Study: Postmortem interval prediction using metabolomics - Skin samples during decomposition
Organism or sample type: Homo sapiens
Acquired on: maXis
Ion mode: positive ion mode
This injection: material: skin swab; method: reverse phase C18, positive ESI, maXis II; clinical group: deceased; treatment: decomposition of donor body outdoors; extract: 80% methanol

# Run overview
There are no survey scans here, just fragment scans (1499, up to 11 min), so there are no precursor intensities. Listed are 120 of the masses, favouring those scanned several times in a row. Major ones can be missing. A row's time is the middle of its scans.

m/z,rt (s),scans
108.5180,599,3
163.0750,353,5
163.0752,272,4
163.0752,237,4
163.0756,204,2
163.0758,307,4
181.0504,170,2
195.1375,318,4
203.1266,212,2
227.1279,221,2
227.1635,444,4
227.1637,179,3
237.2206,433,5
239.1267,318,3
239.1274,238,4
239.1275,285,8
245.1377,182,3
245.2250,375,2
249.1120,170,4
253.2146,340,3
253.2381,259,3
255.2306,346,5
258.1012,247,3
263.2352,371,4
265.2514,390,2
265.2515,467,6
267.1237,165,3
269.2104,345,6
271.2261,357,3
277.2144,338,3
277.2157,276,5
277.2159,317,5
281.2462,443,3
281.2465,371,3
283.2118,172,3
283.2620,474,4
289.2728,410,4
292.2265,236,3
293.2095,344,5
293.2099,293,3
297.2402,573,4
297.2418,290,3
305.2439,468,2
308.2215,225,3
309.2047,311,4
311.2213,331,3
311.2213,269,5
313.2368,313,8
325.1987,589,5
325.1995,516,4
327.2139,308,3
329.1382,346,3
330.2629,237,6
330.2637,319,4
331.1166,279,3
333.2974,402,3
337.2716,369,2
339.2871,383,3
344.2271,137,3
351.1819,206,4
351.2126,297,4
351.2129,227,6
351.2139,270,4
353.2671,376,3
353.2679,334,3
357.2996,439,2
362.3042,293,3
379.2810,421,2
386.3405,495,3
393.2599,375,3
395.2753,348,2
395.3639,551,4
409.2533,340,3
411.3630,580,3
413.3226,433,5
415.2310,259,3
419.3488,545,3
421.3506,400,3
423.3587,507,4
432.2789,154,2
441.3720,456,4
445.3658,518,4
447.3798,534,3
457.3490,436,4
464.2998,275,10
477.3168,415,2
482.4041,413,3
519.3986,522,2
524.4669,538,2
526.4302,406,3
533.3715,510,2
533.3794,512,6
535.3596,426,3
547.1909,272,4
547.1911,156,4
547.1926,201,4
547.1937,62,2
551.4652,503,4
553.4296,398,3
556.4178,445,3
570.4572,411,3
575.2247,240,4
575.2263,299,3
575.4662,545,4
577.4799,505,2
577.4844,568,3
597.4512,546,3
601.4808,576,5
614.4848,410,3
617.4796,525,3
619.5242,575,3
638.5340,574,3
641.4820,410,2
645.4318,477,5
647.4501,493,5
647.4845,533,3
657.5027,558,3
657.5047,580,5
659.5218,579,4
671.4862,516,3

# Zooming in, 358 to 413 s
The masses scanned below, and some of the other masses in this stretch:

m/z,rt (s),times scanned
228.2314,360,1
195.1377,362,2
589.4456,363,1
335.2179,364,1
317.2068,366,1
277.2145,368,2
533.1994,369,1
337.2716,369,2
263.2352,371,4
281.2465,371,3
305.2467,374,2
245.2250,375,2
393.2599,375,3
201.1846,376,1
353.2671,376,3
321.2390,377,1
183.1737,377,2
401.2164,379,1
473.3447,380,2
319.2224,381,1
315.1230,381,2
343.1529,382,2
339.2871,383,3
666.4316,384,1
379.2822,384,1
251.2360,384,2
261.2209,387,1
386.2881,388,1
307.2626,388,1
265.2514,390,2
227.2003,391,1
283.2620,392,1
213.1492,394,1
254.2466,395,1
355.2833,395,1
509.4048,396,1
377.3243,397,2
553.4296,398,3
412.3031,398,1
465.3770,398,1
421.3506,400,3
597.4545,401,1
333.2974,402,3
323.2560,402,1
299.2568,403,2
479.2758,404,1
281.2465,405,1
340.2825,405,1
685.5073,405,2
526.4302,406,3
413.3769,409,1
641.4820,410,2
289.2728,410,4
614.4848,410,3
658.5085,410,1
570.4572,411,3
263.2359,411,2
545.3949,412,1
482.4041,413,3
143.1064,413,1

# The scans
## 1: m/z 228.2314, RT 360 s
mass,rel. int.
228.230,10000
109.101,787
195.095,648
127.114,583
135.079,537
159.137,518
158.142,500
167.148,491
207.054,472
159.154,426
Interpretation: Ion formula probably C14H30NO+.

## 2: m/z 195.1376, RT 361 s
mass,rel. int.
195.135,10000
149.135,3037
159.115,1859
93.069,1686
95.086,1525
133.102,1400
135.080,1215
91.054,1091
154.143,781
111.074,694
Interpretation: Fragments with one fitting formula: 133.102 C10H13+, 95.086 C7H11+.

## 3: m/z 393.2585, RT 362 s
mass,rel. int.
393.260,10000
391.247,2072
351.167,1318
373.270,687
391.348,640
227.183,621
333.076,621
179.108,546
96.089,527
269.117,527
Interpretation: The ion is C21H38NaO5+. This ion alone may not settle the call.

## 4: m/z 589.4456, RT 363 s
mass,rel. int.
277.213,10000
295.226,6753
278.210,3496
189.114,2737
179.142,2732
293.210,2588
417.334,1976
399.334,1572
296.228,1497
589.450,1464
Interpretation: The ion is C36H61O6+. This ion alone may not settle the call. Estimated probability 0.97.
Annotated peaks:
  m/z 589.450 C36H61O6+ (precursor)
  m/z 417.334 C27H45O3+
  m/z 295.226 C18H31O3+
  m/z 293.210 C18H29O3+
  m/z 189.114 C9H17O4+
  m/z 179.142 C12H19O+

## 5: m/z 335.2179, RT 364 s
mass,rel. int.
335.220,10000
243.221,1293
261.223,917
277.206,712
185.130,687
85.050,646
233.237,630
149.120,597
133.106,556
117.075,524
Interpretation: The ion is C18H32NaO4+. This ion alone may not settle the call.

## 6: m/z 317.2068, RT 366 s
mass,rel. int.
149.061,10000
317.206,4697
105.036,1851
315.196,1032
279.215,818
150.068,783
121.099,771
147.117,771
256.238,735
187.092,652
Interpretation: Ion formula probably C20H29O3+. A better scan would help confirm this. Estimated probability 0.66.
Annotated peaks:
  m/z 149.061 C9H9O2+
  m/z 147.117 C11H15+

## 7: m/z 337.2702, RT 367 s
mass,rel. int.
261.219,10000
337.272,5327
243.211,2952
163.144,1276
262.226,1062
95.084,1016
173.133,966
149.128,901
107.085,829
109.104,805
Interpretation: Likely formula C21H36O3 ([M+H]+, ion C21H37O3+). Estimated probability 0.78.
Annotated peaks:
  m/z 337.272 C21H37O3+ (precursor)
  m/z 261.219 C18H29O+
  m/z 243.211 C18H27+
  m/z 173.133 C13H17+
  m/z 107.085 C8H11+
  m/z 95.084 C7H11+
Structure candidates for C21H36O3 [M+H]+, most likely first:
  3-hydroxypropyl (6Z,9Z,12Z)-octadeca-6,9,12-trienoate, CCCCCC=CCC=CCC=CCCCCC(=O)OCCCO (18%)
  2-methoxyethyl (6Z,9Z,12Z)-octadeca-6,9,12-trienoate, CCCCCC=CCC=CCC=CCCCCC(=O)OCCOC (9%)
  3-hydroxypropyl (9Z,12Z,15Z)-octadeca-9,12,15-trienoate, CCC=CCC=CCC=CCCCCCCCC(=O)OCCCO (6%)
  2-methoxyethyl (9Z,12Z,15Z)-octadeca-9,12,15-trienoate, CCC=CCC=CCC=CCCCCCCCC(=O)OCCOC (6%)
  not listed (61%)

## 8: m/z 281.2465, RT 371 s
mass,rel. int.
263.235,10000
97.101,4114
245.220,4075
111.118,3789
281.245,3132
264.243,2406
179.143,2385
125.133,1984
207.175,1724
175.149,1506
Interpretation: The ion is C18H33O2+. Estimated probability 1.00. Class: Fatty Acyls.
Annotated peaks:
  m/z 263.235 C18H31O+
  m/z 207.175 C14H23O+
  m/z 179.143 C12H19O+
  m/z 125.133 C9H17+
  m/z 111.118 C8H15+
  m/z 97.101 C7H13+

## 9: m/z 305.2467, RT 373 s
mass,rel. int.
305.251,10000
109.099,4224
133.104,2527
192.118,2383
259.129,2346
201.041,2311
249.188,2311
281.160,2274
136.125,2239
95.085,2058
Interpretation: The ion is C20H33O2+. A better scan would help confirm this. Much of the strong signal is not assigned to this ion.

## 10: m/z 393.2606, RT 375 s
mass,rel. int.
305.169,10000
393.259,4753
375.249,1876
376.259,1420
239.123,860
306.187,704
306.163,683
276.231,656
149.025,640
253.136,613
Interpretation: Mass differences fit H2O to 375.249. Formula candidates: C18H37N2O7+ 0.12.

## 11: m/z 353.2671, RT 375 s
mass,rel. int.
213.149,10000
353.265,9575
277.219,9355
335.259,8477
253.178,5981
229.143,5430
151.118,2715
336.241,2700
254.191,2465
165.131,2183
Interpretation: Ion formula probably C21H37O4+. Estimated probability 0.69.
Annotated peaks:
  m/z 353.265 C21H37O4+ (precursor)
  m/z 335.259 C21H35O3+
  m/z 277.219 C18H29O2+
  m/z 253.178 C15H25O3+
  m/z 229.143 C12H21O4+
  m/z 213.149 C12H21O3+

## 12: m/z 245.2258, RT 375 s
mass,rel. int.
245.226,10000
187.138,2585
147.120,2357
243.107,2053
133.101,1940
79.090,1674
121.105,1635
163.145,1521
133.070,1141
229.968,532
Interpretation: Ion formula probably C18H29+. This ion alone may not settle the call.

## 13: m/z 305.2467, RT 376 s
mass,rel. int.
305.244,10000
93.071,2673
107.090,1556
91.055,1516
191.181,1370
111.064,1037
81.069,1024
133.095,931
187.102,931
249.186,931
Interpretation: Mass differences fit C4H8 to 249.186. Fragments with one fitting formula: 93.071 C7H9+.

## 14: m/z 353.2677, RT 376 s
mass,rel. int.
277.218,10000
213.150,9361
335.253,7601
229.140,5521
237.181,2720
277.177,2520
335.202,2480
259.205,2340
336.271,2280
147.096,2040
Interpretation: No annotation.

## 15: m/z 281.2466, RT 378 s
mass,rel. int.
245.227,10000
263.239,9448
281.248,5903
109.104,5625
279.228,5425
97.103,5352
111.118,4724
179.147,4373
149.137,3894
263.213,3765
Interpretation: The ion is C18H33O2+. Much of the strong signal is not assigned to this ion.

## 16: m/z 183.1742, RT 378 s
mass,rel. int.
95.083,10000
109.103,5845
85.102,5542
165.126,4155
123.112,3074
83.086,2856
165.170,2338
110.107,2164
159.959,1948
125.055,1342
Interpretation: The ion is C12H23O+. A better scan would help confirm this. Much of the strong signal is not assigned to this ion.

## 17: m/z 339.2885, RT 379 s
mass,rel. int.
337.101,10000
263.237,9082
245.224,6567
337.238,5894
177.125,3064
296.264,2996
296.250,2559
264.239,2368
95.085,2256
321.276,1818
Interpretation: Ion formula probably C21H39O3+. Much of the strong signal is not assigned to this ion.

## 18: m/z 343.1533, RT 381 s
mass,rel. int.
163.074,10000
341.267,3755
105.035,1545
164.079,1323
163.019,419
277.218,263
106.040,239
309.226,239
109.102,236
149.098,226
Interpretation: Tentatively Di(propylene glycol) dibenzoate, CC(COCC(C)OC(=O)c1ccccc1)OC(=O)c1ccccc1 or a related isomer (C20H22O5, [M+H]+). A better scan would help confirm this. Estimated probability 0.70.
Annotated peaks:
  m/z 163.074 C10H11O2+
  m/z 105.035 C7H5O+
Structure candidates for C20H22O5 [M+H]+, most likely first:
  Di(propylene glycol) dibenzoate, CC(COCC(C)OC(=O)c1ccccc1)OC(=O)c1ccccc1 (38%)
  2-(2-benzoyloxypropoxy)propyl benzoate, CC(COC(=O)c1ccccc1)OCC(C)OC(=O)c1ccccc1 (9%)
  3-(3-benzoyloxypropoxy)propyl benzoate, O=C(OCCCOCCCOC(=O)c1ccccc1)c1ccccc1 (5%)
  not listed (48%)

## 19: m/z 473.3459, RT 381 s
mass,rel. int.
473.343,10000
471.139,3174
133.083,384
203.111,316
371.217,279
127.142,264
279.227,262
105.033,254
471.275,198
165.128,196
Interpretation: Ion formula probably C26H49O7+. A better scan would help confirm this.

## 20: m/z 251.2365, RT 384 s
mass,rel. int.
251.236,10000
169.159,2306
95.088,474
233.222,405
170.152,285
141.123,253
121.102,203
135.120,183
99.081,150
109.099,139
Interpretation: The ion is C17H31O+. A better scan would help confirm this. Estimated probability 0.92.
Annotated peaks:
  m/z 251.236 C17H31O+ (precursor)
  m/z 169.159 C11H21O+
  m/z 121.102 C9H13+
  m/z 99.081 C6H11O+

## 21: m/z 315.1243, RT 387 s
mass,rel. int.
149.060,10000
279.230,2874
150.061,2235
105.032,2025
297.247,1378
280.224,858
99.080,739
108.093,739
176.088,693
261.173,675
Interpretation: Likely formula C18H18O5 ([M+H]+, ion C18H19O5+). A better scan would help confirm this. Estimated probability 0.79.
Annotated peaks:
  m/z 149.060 C9H9O2+
  m/z 105.032 C7H5O+
  m/z 99.080 C6H11O+
Structure candidates for C18H18O5 [M+H]+, most likely first:
  Diethylene glycol dibenzoate, O=C(OCCOCCOC(=O)c1ccccc1)c1ccccc1 (29%)
  not listed (71%)

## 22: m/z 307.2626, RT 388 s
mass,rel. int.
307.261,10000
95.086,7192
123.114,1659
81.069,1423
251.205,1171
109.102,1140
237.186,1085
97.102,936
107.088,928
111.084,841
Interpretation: The ion is C20H35O2+. Estimated probability 0.99.
Annotated peaks:
  m/z 307.261 C20H35O2+ (precursor)
  m/z 237.186 C15H25O2+
  m/z 109.102 C8H13+
  m/z 97.102 C7H13+
  m/z 95.086 C7H11+
  m/z 81.069 C6H9+

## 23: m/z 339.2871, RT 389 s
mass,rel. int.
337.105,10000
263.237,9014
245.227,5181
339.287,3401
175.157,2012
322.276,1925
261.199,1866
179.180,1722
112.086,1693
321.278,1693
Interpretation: The ion is C21H39O3+. A better scan would help confirm this. Much of the strong signal is not assigned to this ion.

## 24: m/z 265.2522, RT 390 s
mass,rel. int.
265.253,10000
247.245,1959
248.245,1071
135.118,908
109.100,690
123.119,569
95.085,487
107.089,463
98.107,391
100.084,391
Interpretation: Ion formula probably C18H33O+. Estimated probability 0.86.
Annotated peaks:
  m/z 265.253 C18H33O+ (precursor)
  m/z 247.245 C18H31+
  m/z 135.118 C10H15+
  m/z 109.100 C8H13+
  m/z 95.085 C7H11+

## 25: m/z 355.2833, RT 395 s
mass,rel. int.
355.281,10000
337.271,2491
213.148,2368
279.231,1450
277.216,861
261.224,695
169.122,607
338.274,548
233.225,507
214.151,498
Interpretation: Ion formula probably C21H39O4+. Estimated probability 0.81.
Annotated peaks:
  m/z 355.281 C21H39O4+ (precursor)
  m/z 337.271 C21H37O3+
  m/z 279.231 C18H31O2+
  m/z 277.216 C18H29O2+
  m/z 261.224 C18H29O+
  m/z 233.225 C17H29+
  m/z 213.148 C12H21O3+
  m/z 169.122 C10H17O2+

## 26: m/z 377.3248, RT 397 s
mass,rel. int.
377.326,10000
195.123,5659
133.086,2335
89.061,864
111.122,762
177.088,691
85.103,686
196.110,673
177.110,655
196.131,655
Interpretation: Likely formula C21H44O5 ([M+H]+, ion C21H45O5+). A better scan would help confirm this. Estimated probability 0.89.
Annotated peaks:
  m/z 377.326 C21H45O5+ (precursor)
  m/z 195.123 C8H19O5+
  m/z 85.103 C6H13+
Structure candidates for C21H44O5 [M+H]+, most likely first:
  2-[2-[2-(2-tridecoxyethoxy)ethoxy]ethoxy]ethanol, CCCCCCCCCCCCCOCCOCCOCCOCCO (30%)
  1-[2-[2-[2-(2-hexoxyethoxy)ethoxy]ethoxy]ethoxy]heptane, CCCCCCCOCCOCCOCCOCCOCCCCCC (4%)
  1-[2-[2-[2-(2-pentoxyethoxy)ethoxy]ethoxy]ethoxy]octane, CCCCCCCCOCCOCCOCCOCCOCCCCC (4%)
  2-[2-[2-(2-tridecan-5-yloxyethoxy)ethoxy]ethoxy]ethanol, CCCCCCCCC(CCCC)OCCOCCOCCOCCO (3%)
  2-[2-[2-(2-tridecan-7-yloxyethoxy)ethoxy]ethoxy]ethanol, CCCCCCC(CCCCCC)OCCOCCOCCOCCO (3%)
  not listed (56%)

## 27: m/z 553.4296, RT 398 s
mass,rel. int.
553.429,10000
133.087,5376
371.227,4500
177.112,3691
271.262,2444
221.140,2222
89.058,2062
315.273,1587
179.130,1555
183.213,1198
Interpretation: Ion formula probably C29H61O9+. Estimated probability 0.59.
Annotated peaks:
  m/z 553.429 C29H61O9+ (precursor)
  m/z 371.227 C16H35O9+
  m/z 271.262 C17H35O2+
  m/z 221.140 C10H21O5+
  m/z 183.213 C13H27+
  m/z 179.130 C8H19O4+
  m/z 177.112 C8H17O4+
  m/z 133.087 C6H13O3+
  m/z 89.058 C4H9O2+

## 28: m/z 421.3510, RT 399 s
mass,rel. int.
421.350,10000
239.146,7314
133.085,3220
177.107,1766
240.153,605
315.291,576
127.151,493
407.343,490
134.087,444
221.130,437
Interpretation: The ion is C23H49O6+. A better scan would help confirm this.

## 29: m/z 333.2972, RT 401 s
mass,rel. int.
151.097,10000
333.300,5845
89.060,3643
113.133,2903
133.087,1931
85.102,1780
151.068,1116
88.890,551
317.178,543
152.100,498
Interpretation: Tentatively 2-[2-(2-tridecoxyethoxy)ethoxy]ethanol, CCCCCCCCCCCCCOCCOCCOCCO or a related isomer (C19H40O4, [M+H]+). Estimated probability 0.51. Class: Organooxygen compounds.
Annotated peaks:
  m/z 333.300 C19H41O4+ (precursor)
  m/z 151.097 C6H15O4+
  m/z 113.133 C8H17+
  m/z 85.102 C6H13+
Structure candidates for C19H40O4 [M+H]+, most likely first:
  2-[2-(2-tridecoxyethoxy)ethoxy]ethanol, CCCCCCCCCCCCCOCCOCCOCCO (41%)
  not listed (59%)

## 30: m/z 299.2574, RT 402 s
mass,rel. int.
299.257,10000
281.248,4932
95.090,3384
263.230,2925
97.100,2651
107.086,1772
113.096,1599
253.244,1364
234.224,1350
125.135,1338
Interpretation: Ion formula probably C18H35O3+.

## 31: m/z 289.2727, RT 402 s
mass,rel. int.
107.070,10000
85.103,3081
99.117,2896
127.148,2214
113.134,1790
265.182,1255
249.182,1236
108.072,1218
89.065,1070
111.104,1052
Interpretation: Likely formula C17H36O3 ([M+H]+, ion C17H37O3+). A better scan would help confirm this. Estimated probability 0.88.
Annotated peaks:
  m/z 127.148 C9H19+
  m/z 113.134 C8H17+
  m/z 107.070 C4H11O3+
  m/z 99.117 C7H15+
Structure candidates for C17H36O3 [M+H]+, most likely first:
  2-(2-tridecoxyethoxy)ethanol, CCCCCCCCCCCCCOCCOCCO (10%)
  not listed (90%)

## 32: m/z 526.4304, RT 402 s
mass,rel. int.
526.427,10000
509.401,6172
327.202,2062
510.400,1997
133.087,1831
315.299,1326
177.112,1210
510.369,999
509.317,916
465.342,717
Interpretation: Ion formula probably C27H60NO8+. Estimated probability 0.90. Class: Organooxygen compounds. A better scan would help confirm this.
Annotated peaks:
  m/z 526.427 C27H60NO8+ (precursor)
  m/z 510.400 C26H56NO8+
  m/z 509.401 C27H57O8+
  m/z 327.202 C14H31O8+

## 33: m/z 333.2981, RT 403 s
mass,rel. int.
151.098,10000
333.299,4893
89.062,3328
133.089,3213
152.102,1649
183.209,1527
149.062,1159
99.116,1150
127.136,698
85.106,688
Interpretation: Likely formula C19H40O4 ([M+H]+, ion C19H41O4+). A better scan would help confirm this. Estimated probability 0.81.
Annotated peaks:
  m/z 333.299 C19H41O4+ (precursor)
  m/z 151.098 C6H15O4+
  m/z 99.116 C7H15+
Structure candidates for C19H40O4 [M+H]+, most likely first:
  2-[2-(2-tridecoxyethoxy)ethoxy]ethanol, CCCCCCCCCCCCCOCCOCCOCCO (27%)
  not listed (73%)

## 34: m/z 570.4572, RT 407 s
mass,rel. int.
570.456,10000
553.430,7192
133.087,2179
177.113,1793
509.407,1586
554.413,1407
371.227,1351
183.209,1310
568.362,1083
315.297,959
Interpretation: Ion formula probably C29H64NO9+. This spectrum alone may not be enough to confirm it. Estimated probability 0.71.
Annotated peaks:
  m/z 570.456 C29H64NO9+ (precursor)
  m/z 553.430 C29H61O9+
  m/z 509.407 C27H57O8+
  m/z 371.227 C16H35O9+
  m/z 183.209 C13H27+
  m/z 177.113 C8H17O4+
  m/z 133.087 C6H13O3+
Structure candidates for C29H60O9 [M+NH4]+, most likely first:
  CCCCCCCCCCCCCOCCOCCOCCOCCOCCOCCOCCOCCO (27%)
  CCCCCCCCCCCC(C)OCCOCCOCCOCCOCCOCCOCCOCCO (9%)
  CC(C)CCCCCCCCCCOCCOCCOCCOCCOCCOCCOCCOCCO (3%)
  not listed (61%)

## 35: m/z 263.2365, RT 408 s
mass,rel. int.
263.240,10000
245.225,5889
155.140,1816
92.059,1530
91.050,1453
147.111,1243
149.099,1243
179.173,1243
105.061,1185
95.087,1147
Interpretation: The ion is C18H31O+. A better scan would help confirm this.

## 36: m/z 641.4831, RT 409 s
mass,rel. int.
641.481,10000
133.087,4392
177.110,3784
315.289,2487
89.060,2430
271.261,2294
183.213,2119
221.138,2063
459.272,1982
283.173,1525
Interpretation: Ion formula probably C33H69O11+. A better scan would help confirm this. Estimated probability 0.73.
Annotated peaks:
  m/z 641.481 C33H69O11+ (precursor)
  m/z 315.289 C19H39O3+
  m/z 283.173 C12H27O7+
  m/z 271.261 C17H35O2+
  m/z 221.138 C10H21O5+
  m/z 133.087 C6H13O3+
  m/z 89.060 C4H9O2+
Structure candidates for C33H68O11 [M+H]+, most likely first:
  C13-Alcohol-10-ethoxylate, CCCCCCCCCCCCCOCCOCCOCCOCCOCCOCCOCCOCCOCCOCCO (24%)
  CCCCCCCCCCCC(C)OCCOCCOCCOCCOCCOCCOCCOCCOCCOCCO (8%)
  CC(C)CCCCCCCCCCOCCOCCOCCOCCOCCOCCOCCOCCOCCOCCO (4%)
  not listed (64%)

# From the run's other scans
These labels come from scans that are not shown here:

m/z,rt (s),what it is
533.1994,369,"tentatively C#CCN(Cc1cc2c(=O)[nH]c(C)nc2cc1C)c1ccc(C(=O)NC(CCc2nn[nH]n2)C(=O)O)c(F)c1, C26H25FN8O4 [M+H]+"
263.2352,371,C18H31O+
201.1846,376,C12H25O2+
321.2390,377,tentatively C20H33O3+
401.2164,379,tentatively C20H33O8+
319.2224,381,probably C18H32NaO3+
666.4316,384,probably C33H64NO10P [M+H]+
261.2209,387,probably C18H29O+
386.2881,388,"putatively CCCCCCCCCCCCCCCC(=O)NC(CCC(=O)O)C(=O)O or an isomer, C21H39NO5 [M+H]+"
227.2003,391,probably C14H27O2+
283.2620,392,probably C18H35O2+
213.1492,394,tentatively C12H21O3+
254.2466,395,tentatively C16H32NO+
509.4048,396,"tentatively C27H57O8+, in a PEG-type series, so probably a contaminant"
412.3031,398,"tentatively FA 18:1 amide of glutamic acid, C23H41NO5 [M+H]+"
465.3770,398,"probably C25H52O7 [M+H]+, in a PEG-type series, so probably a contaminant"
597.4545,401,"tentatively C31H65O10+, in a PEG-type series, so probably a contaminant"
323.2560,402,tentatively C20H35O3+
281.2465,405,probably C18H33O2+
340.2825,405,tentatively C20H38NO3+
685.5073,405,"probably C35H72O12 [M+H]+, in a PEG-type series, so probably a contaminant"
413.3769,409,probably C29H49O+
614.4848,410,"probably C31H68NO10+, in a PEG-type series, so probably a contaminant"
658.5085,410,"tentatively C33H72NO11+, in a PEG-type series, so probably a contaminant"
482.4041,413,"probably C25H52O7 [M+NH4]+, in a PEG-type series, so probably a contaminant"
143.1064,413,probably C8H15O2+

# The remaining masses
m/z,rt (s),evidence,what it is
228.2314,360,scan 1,tentatively C14H30NO+
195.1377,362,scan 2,unknown
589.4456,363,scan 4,probably C36H61O6+
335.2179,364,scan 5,probably C18H32NaO4+
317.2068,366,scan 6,tentatively C20H29O3+
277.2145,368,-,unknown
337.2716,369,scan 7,probably C21H36O3 [M+H]+
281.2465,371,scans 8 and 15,C18H33O2+
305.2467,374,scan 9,probably C20H33O2+ (the spectrum may be mixed)
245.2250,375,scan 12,tentatively C18H29+
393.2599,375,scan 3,probably C21H38NaO5+
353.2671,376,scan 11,tentatively C21H37O4+
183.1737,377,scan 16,probably C12H23O+ (the spectrum may be mixed)
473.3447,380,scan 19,tentatively C26H49O7+
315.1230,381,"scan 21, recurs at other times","probably C18H18O5 [M+H]+ (perhaps background, or a peak's tail)"
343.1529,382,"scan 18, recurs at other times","tentatively Di(propylene glycol) dibenzoate or an isomer, C20H22O5 [M+H]+, usually a lab contaminant (perhaps background, or a peak's tail)"
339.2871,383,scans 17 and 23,tentatively C21H39O3+ (the spectrum may be mixed)
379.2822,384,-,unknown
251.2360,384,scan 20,probably C17H31O+
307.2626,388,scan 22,C20H35O2+
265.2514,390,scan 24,tentatively C18H33O+
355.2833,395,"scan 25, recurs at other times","tentatively C21H39O4+ (perhaps background, or a peak's tail)"
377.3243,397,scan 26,"probably C21H44O5 [M+H]+, in a PEG-type series, so probably a contaminant"
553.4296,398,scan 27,"tentatively C29H61O9+, in a PEG-type series, so probably a contaminant"
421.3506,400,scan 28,"probably C23H49O6+, in a PEG-type series, so probably a contaminant"
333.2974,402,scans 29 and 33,"tentatively 2-[2-(2-tridecoxyethoxy)ethoxy]ethanol or an isomer, C19H40O4 [M+H]+, usually a lab contaminant"
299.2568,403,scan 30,tentatively C18H35O3+
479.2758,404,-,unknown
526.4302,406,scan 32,"tentatively C27H60NO8+, in a PEG-type series, so probably a contaminant"
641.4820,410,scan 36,"tentatively C33H69O11+, in a PEG-type series, so probably a contaminant"
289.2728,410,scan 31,"probably C17H36O3 [M+H]+, in a PEG-type series, so probably a contaminant"
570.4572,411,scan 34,"tentatively C29H64NO9+, in a PEG-type series, so probably a contaminant"
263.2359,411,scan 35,probably C18H31O+
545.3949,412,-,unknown